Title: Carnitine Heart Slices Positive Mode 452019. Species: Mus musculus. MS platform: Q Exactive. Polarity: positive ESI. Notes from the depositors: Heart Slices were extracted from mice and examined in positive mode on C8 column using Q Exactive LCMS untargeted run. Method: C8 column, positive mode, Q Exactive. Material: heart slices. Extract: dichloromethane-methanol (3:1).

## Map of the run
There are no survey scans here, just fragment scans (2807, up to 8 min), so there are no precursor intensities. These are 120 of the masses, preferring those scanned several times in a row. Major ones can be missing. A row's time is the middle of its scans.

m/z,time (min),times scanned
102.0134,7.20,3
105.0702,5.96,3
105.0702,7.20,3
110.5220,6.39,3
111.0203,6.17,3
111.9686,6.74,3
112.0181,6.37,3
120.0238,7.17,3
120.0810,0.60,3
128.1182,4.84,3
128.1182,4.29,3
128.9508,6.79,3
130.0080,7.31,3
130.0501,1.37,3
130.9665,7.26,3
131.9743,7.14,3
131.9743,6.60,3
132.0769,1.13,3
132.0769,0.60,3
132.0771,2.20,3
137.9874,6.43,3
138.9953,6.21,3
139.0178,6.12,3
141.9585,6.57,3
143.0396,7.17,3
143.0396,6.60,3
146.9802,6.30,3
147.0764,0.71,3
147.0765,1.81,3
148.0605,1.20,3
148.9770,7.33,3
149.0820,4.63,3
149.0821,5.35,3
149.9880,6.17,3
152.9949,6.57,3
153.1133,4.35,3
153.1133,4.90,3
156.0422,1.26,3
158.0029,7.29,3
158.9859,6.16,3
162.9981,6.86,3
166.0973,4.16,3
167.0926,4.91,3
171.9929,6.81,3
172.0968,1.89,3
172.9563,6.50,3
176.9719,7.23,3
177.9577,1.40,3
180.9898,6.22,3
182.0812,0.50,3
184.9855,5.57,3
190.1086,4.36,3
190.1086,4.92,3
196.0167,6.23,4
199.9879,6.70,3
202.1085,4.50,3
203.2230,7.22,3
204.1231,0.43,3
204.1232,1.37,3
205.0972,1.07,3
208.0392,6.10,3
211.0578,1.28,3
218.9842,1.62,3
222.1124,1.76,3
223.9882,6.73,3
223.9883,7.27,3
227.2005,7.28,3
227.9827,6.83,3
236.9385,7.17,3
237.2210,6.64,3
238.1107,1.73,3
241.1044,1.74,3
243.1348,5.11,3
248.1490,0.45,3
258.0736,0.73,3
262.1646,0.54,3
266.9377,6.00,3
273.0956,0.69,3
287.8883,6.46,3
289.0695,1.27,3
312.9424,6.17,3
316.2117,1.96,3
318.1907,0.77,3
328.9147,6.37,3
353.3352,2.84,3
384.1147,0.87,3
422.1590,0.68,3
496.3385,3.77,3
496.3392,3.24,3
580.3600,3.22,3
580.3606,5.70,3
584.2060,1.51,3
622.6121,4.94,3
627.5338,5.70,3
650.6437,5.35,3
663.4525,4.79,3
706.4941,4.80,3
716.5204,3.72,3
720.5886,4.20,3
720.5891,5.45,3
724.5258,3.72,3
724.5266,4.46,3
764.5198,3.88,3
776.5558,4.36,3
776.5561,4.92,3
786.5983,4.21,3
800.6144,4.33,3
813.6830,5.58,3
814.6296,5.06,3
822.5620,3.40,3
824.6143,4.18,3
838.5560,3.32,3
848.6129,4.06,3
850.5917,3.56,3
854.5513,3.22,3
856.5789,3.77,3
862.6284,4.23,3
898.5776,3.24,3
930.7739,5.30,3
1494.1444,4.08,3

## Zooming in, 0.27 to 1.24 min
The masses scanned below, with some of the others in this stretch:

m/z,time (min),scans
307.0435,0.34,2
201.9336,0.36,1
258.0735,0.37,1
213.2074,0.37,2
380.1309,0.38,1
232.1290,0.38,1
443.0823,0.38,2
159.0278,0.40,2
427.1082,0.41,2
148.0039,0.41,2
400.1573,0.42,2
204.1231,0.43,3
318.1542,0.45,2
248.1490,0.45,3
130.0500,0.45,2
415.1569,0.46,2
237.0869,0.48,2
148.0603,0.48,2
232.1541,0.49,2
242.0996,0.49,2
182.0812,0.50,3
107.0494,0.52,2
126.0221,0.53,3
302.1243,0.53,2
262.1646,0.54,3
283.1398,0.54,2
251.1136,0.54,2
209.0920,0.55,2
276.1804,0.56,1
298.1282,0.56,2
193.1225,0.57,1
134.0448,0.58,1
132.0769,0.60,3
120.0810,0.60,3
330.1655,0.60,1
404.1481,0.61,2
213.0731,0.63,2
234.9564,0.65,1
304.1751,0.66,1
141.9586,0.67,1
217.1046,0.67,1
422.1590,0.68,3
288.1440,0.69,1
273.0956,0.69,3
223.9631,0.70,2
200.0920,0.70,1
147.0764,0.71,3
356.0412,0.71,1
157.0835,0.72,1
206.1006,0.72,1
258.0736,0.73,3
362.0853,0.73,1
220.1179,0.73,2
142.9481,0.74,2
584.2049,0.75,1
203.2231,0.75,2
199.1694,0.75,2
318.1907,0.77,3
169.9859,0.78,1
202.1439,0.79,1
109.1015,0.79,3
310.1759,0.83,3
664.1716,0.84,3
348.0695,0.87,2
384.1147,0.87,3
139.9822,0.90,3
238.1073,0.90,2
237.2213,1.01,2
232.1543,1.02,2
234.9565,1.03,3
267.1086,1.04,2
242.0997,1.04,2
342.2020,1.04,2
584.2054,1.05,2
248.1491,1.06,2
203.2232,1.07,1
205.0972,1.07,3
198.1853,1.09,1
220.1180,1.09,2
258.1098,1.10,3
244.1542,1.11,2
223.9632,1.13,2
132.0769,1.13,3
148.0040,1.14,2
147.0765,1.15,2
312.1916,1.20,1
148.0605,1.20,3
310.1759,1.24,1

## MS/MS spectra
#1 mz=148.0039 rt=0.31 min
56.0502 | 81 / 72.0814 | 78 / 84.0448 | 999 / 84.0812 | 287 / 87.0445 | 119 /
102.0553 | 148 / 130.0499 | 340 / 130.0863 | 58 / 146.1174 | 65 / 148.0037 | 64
Composition C2H7NNaO3S+; not identified further. This ion alone may not settle the call. Much of the strong signal is not assigned to this ion.

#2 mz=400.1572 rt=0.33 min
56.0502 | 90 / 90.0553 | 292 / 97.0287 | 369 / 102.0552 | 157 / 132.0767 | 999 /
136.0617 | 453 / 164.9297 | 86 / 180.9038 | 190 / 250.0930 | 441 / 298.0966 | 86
Low-mass fragments fit 102.0552 C4H8NO2+, 97.0287 C5H5O2+, 90.0553 C3H8NO2+, 56.0502 C3H6N+. No formula scored well. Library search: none.

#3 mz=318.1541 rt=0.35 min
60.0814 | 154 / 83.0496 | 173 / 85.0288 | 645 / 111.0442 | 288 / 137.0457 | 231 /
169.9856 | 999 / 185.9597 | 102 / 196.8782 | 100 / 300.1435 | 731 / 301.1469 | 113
Tentatively the lipid CAR 7:2;O3 (C14H23NO7, [M+H]+).
Peaks: m/z 300.1435 C14H22NO6+ (H2O lost) | m/z 137.0457 C4H9O5+ | m/z 111.0442 C6H7O2+ | m/z 85.0288 C4H5O2+ | m/z 83.0496 C5H7O+ | m/z 60.0814 C3H10N+

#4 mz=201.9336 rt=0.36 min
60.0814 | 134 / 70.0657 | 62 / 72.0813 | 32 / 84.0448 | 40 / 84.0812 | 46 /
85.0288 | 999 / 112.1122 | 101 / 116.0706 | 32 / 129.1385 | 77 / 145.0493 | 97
No formula scored well. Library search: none.

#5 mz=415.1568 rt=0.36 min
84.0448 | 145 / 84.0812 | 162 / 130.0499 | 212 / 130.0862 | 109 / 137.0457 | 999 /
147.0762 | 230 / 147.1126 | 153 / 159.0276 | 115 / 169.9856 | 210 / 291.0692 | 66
Low-mass fragments fit 147.1126 C6H15N2O2+, 147.0762 C5H11N2O3+, 130.0499 C5H8NO3+, 84.0812 C5H10N+, 84.0448 C4H6NO+. Commonly read as 84.0812 (lysine or pipecolate immonium), though other structures fit. Ranked ion formulas (unconfirmed): C15H23N6O8+, score 0.22. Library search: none.

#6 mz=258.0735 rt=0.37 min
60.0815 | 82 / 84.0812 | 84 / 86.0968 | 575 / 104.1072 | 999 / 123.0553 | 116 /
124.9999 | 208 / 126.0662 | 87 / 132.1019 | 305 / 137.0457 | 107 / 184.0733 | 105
Tentatively pantothenic acid, CC(C)(CO)C(O)C(=O)NCCC(=O)O or a related isomer (C9H17NO5, [M+K]+). This ion alone may not settle the call.
Peaks: m/z 137.0457 C4H9O5+ | m/z 132.1019 C6H14NO2+ | m/z 124.9999 C4H6KO2+ | m/z 104.1072 C5H14NO+ | m/z 86.0968 C5H12N+ | m/z 84.0812 C5H10N+ | m/z 60.0815 C3H10N+

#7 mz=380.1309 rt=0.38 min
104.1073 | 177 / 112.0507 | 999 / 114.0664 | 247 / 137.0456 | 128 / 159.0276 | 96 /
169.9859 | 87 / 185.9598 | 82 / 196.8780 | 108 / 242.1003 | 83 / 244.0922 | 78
Low-mass fragments fit 114.0664 C4H8N3O+, 112.0507 C4H6N3O+, 104.1073 C5H14NO+. Commonly read as 104.1073 (choline), though other structures fit. Ranked ion formulas (unconfirmed): C14H18N7O6+, score 0.14. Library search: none.

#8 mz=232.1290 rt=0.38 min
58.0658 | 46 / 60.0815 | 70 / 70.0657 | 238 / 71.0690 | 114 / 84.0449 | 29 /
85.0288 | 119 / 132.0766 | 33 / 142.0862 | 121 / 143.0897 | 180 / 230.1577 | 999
Tentative composition C9H18N3O4+. This spectrum alone may not be enough to confirm it. Much of the strong signal is not assigned to this ion.

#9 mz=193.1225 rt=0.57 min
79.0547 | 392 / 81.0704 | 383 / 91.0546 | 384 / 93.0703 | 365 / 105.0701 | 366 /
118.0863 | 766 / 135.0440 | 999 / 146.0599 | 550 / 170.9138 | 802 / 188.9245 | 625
Low-mass fragments fit 105.0701 C8H9+, 93.0703 C7H9+, 91.0546 C7H7+, 81.0704 C6H9+, 79.0547 C6H7+. Commonly read as 91.0546 (benzyl or tropylium), though other structures fit. No formula scored well. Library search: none.

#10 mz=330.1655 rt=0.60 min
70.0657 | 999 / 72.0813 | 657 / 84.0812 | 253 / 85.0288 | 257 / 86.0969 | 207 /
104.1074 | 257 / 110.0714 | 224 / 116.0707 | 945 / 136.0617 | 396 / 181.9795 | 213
Tentatively Val-Asp-Pro, CC(C)C(N)C(=O)NC(CC(=O)O)C(=O)N1CCCC1C(=O)O or a related isomer (C14H23N3O6, [M+H]+). Class: Carboxylic acids and derivatives.
Peaks: m/z 136.0617 C4H10NO4+ | m/z 116.0707 C5H10NO2+ | m/z 110.0714 C5H8N3+ | m/z 104.1074 C5H14NO+ | m/z 86.0969 C5H12N+ | m/z 85.0288 C4H5O2+ | m/z 84.0812 C5H10N+ | m/z 72.0813 C4H10N+ | m/z 70.0657 C4H8N+

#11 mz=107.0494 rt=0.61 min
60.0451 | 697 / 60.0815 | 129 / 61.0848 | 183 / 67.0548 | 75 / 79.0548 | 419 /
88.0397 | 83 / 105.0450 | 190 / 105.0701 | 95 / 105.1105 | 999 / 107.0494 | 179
Composition C7H7O+; not identified further. Possibly formed in the source. Much of the strong signal is not assigned to this ion.

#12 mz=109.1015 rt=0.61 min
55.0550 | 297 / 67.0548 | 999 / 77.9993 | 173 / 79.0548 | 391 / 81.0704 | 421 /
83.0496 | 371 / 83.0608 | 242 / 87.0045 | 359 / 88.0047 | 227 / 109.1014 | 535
Tentative composition C8H13+. This scan alone may not settle the call.
Peaks: m/z 109.1014 C8H13+ (precursor) | m/z 81.0704 C6H9+ (C2H4 lost) | m/z 79.0548 C6H7+ (C2H6 lost) | m/z 67.0548 C5H7+ (C3H6 lost) | m/z 55.0550 C4H7+ (C4H6 lost)

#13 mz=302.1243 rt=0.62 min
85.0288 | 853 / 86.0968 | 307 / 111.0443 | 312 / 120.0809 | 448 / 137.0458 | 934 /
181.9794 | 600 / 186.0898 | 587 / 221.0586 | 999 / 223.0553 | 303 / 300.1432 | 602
Low-mass fragments fit 120.0809 C8H10N+, 111.0443 C6H7O2+, 86.0968 C5H12N+, 85.0288 C4H5O2+. Commonly read as 120.0809 (phenylalanine immonium), 86.0968 (leucine or isoleucine immonium), though other structures fit. No formula scored well. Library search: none.

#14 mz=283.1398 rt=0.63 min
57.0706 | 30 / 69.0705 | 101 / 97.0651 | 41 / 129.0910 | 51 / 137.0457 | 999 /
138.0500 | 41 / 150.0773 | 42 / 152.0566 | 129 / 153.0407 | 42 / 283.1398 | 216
Low-mass fragments fit 69.0705 C5H9+. Ranked ion formulas (unconfirmed): C12H19N4O4+, score 0.32. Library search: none.

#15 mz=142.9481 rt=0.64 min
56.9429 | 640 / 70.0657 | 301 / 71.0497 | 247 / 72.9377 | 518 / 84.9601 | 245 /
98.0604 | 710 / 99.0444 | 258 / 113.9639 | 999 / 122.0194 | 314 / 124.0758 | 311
Likely iron adduct ion: FeC3H5NS+. This scan alone may not settle the call.

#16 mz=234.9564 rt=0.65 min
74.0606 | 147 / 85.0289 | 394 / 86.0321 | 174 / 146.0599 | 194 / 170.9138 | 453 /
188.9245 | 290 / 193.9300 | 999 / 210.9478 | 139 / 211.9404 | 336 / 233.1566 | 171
Reads as inorganic or metal-containing ion.

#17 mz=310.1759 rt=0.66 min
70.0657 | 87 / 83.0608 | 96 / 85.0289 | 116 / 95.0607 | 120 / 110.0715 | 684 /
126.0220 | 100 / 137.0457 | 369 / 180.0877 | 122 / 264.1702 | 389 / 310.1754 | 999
C15H24N3O4+; most likely C15H23N3O4 as [M+H]+. No structure assigned.
Peaks: m/z 310.1754 C15H24N3O4+ (precursor) | m/z 264.1702 C14H22N3O2+ (CH2O2 lost) | m/z 110.0715 C5H8N3+ | m/z 95.0607 C5H7N2+ | m/z 85.0289 C4H5O2+ | m/z 83.0608 C4H7N2+ | m/z 70.0657 C4H8N+

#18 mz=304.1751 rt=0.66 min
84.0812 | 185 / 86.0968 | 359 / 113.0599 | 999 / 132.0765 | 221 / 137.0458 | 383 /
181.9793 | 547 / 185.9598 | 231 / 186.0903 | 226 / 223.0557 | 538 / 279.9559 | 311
Composition C14H26NO6+; not identified further. This scan alone may not settle the call.
Peaks: m/z 137.0458 C4H9O5+ | m/z 113.0599 C6H9O2+

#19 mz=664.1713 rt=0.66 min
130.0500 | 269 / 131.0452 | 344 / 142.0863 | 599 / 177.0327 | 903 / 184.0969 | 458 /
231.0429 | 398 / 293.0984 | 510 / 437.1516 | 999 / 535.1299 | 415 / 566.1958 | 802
Neutral losses: H3PO4 to 566.1958, C5H7NO3 to 535.1299. Low-mass fragments fit 130.0500 C5H8NO3+. No formula scored well. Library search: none.

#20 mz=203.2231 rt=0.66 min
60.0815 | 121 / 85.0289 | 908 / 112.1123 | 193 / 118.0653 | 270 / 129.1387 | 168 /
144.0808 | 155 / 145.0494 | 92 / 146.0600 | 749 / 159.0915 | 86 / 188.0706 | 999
Composition C10H27N4+; not identified further. Much of the strong signal is not assigned to this ion.

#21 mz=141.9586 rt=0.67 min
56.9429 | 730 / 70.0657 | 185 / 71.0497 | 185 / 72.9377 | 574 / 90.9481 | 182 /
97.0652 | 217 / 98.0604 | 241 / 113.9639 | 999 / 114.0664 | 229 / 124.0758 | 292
Likely iron adduct ion: FeC3H4NO2+.

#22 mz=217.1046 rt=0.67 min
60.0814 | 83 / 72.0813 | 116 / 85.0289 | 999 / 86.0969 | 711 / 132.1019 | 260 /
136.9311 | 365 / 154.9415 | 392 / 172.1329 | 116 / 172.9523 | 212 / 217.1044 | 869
Low-mass fragments fit 86.0969 C5H12N+, 72.0813 C4H10N+. Commonly read as 86.0969 (leucine or isoleucine immonium), though other structures fit. No formula scored well. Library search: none.

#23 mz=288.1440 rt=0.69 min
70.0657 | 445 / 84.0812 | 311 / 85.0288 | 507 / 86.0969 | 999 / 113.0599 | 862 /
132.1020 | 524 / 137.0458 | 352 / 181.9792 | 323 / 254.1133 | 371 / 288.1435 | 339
Tentative composition C13H22NO6+. This spectrum alone may not be enough to confirm it.
Peaks: m/z 288.1435 C13H22NO6+ (precursor) | m/z 137.0458 C4H9O5+ | m/z 113.0599 C6H9O2+ | m/z 85.0288 C4H5O2+

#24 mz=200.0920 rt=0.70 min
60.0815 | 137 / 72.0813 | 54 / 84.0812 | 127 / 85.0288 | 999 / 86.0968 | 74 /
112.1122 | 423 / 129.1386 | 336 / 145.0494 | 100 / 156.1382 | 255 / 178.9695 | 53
Tentative composition C9H14NO4+.
Peaks: m/z 145.0494 C6H9O4+ (C3H5N lost) | m/z 112.1122 C7H14N+ (C2O4 lost) | m/z 86.0968 C5H12N+ | m/z 85.0288 C4H5O2+ | m/z 84.0812 C5H10N+ | m/z 72.0813 C4H10N+ | m/z 60.0815 C3H10N+

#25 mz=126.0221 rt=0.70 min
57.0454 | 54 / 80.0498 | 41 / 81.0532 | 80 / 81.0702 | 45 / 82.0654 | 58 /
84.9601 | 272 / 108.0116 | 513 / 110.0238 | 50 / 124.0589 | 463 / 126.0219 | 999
C2H7NO3S, seen as [M+H]+; assigned to Taurine, NCCS(=O)(=O)O.

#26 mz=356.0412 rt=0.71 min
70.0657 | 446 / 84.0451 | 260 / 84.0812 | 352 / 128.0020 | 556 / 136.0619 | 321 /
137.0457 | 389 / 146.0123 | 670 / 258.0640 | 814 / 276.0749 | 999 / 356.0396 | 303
Low-mass fragments fit 84.0812 C5H10N+, 84.0451 C4H6NO+, 70.0657 C4H8N+. Commonly read as 84.0812 (lysine or pipecolate immonium), 84.0451 (glutamate or glutamine fragment), 70.0657 (proline immonium), though other structures fit. No formula scored well. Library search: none.

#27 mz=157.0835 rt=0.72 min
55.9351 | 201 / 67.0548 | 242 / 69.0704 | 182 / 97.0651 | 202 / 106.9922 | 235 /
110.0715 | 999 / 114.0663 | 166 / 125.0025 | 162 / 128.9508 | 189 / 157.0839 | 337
Low-mass fragments fit 114.0663 C4H8N3O+, 110.0715 C5H8N3+. Commonly read as 110.0715 (histidine immonium), though other structures fit. No formula scored well. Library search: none.

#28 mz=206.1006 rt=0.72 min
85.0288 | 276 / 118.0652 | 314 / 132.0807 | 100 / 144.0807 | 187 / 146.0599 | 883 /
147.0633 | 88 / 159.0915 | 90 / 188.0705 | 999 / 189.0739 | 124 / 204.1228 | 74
[M+H]+ of C11H12N2O2, probably Tryptophan, NC(Cc1c[nH]c2ccccc12)C(=O)O. Class: Indoles and derivatives. The selected precursor is its M+1 isotope peak.

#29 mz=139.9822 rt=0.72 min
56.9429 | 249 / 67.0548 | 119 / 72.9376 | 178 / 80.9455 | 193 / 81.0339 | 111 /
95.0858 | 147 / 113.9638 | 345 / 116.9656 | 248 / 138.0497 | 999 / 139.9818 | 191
Reads as inorganic or metal-containing ion. This scan alone may not settle the call.

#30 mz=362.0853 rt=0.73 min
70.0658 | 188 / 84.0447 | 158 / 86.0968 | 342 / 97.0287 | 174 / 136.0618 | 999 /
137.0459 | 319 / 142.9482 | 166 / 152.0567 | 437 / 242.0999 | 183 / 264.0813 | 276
C11H17N5O7P+; most likely C11H16N5O7P as [M+H]+. No structure assigned.
Peaks: m/z 137.0459 C5H5N4O+ | m/z 97.0287 C5H5O2+ | m/z 86.0968 C5H12N+ | m/z 84.0447 C4H6NO+ | m/z 70.0658 C4H8N+

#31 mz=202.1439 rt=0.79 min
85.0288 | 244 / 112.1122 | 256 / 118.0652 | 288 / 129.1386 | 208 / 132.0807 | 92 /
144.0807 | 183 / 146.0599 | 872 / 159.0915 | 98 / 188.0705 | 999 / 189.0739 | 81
Low-mass fragments fit 129.1386 C7H17N2+, 112.1122 C7H14N+, 85.0288 C4H5O2+. No formula scored well. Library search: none.

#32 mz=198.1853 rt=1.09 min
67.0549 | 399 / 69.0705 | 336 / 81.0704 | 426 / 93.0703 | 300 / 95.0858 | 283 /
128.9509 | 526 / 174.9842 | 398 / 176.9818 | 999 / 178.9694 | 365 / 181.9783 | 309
Tentative composition C12H24NO+. Much of the strong signal is not assigned to this ion.

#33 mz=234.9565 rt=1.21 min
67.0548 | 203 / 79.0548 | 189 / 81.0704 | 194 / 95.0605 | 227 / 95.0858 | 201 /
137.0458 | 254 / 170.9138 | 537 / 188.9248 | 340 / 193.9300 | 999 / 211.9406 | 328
Reads as inorganic or metal-containing ion.

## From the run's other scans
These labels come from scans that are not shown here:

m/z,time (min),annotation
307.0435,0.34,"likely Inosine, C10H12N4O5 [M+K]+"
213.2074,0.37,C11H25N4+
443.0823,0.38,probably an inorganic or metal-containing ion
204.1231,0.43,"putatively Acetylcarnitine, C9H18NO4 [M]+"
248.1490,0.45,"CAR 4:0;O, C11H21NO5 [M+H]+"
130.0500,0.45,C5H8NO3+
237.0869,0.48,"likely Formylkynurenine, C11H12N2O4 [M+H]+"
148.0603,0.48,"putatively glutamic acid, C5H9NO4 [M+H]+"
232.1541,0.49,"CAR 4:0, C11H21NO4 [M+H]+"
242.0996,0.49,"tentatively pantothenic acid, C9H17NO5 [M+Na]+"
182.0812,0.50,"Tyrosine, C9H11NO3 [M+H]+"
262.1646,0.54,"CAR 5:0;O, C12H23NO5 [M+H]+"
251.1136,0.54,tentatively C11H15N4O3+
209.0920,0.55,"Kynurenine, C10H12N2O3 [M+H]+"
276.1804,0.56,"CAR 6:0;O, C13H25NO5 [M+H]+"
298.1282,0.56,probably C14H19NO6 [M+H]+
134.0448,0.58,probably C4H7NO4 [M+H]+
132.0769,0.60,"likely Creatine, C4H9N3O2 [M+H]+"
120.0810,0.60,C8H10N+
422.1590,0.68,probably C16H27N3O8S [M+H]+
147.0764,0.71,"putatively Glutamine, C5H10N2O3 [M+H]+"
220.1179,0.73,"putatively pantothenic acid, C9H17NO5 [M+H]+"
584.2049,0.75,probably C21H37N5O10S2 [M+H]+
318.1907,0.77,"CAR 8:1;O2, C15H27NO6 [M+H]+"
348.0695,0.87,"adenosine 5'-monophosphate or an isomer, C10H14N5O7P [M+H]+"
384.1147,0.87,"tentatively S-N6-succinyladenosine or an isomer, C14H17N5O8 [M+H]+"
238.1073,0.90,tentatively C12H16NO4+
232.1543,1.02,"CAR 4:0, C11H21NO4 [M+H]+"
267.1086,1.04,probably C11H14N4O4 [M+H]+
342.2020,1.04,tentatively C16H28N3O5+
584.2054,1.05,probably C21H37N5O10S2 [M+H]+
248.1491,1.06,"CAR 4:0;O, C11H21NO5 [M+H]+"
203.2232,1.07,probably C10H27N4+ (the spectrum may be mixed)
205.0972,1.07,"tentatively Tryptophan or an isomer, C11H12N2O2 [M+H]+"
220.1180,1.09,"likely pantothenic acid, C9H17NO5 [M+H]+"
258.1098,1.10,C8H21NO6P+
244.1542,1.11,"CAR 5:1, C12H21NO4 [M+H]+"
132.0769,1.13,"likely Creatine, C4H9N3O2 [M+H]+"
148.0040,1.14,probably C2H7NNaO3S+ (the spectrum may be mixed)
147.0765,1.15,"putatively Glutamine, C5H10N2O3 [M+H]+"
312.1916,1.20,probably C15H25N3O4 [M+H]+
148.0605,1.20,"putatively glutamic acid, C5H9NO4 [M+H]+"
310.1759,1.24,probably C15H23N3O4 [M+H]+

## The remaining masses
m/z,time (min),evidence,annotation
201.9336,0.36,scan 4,unknown
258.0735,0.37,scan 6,"tentatively pantothenic acid or an isomer, C9H17NO5 [M+K]+"
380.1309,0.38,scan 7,unknown
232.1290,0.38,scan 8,tentatively C9H18N3O4+ (the spectrum may be mixed)
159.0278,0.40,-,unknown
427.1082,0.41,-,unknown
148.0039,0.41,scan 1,probably C2H7NNaO3S+ (the spectrum may be mixed)
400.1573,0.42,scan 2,unknown
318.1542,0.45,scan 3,"tentatively CAR 7:2;O3, C14H23NO7 [M+H]+"
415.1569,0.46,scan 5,unknown
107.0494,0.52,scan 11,probably C7H7O+ (the spectrum may be mixed)
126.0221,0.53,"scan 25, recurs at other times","likely Taurine, C2H7NO3S [M+H]+ (perhaps background, or a peak's tail)"
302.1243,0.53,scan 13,unknown
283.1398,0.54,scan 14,unknown
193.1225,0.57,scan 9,unknown
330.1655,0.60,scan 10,"tentatively Val-Asp-Pro or an isomer, C14H23N3O6 [M+H]+"
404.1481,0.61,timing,probably [M+H-H2O]+ of the molecule that gives 422.1590 (C16H27N3O8S)
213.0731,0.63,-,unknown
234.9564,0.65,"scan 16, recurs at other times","probably an inorganic or metal-containing ion (perhaps background, or a peak's tail)"
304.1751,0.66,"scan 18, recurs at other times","probably C14H26NO6+ (perhaps background, or a peak's tail)"
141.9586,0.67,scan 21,probably an iron adduct ion
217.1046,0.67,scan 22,unknown
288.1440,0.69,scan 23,tentatively C13H22NO6+
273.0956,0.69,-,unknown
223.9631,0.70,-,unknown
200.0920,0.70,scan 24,tentatively C9H14NO4+
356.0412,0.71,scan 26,unknown
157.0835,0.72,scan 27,unknown
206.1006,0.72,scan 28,perhaps an isotope peak of C11H13N2O2+
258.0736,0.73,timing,probably [M+K]+ of the molecule that gives 220.1179 (putatively pantothenic acid)
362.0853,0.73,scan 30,probably C11H16N5O7P [M+H]+
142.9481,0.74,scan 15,probably an iron adduct ion
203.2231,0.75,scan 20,probably C10H27N4+ (the spectrum may be mixed)
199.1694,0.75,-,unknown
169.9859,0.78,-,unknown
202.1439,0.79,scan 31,unknown
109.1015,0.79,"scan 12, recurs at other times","tentatively C8H13+ (perhaps background, or a peak's tail)"
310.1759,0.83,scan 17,probably C15H23N3O4 [M+H]+
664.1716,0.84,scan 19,unknown
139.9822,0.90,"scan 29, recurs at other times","probably an inorganic or metal-containing ion (perhaps background, or a peak's tail)"
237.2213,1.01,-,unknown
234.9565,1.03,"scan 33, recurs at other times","probably an inorganic or metal-containing ion (perhaps background, or a peak's tail)"
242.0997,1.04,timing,probably [M+Na]+ of the molecule that gives 220.1180 (likely pantothenic acid)
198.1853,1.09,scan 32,tentatively C12H24NO+ (the spectrum may be mixed)
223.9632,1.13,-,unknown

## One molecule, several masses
- At 0.68 min, 2 masses probably come from one molecule, C16H27N3O8S: 422.1590 [M+H]+ and 404.1481 [M+H-H2O]+.
- At 0.73 min, 2 masses probably come from one molecule, putatively pantothenic acid (C9H17NO5): 220.1179 [M+H]+ and 258.0736 [M+K]+.
- At 1.09 min, 2 masses probably come from one molecule, likely pantothenic acid (C9H17NO5): 220.1180 [M+H]+ and 242.0997 [M+Na]+.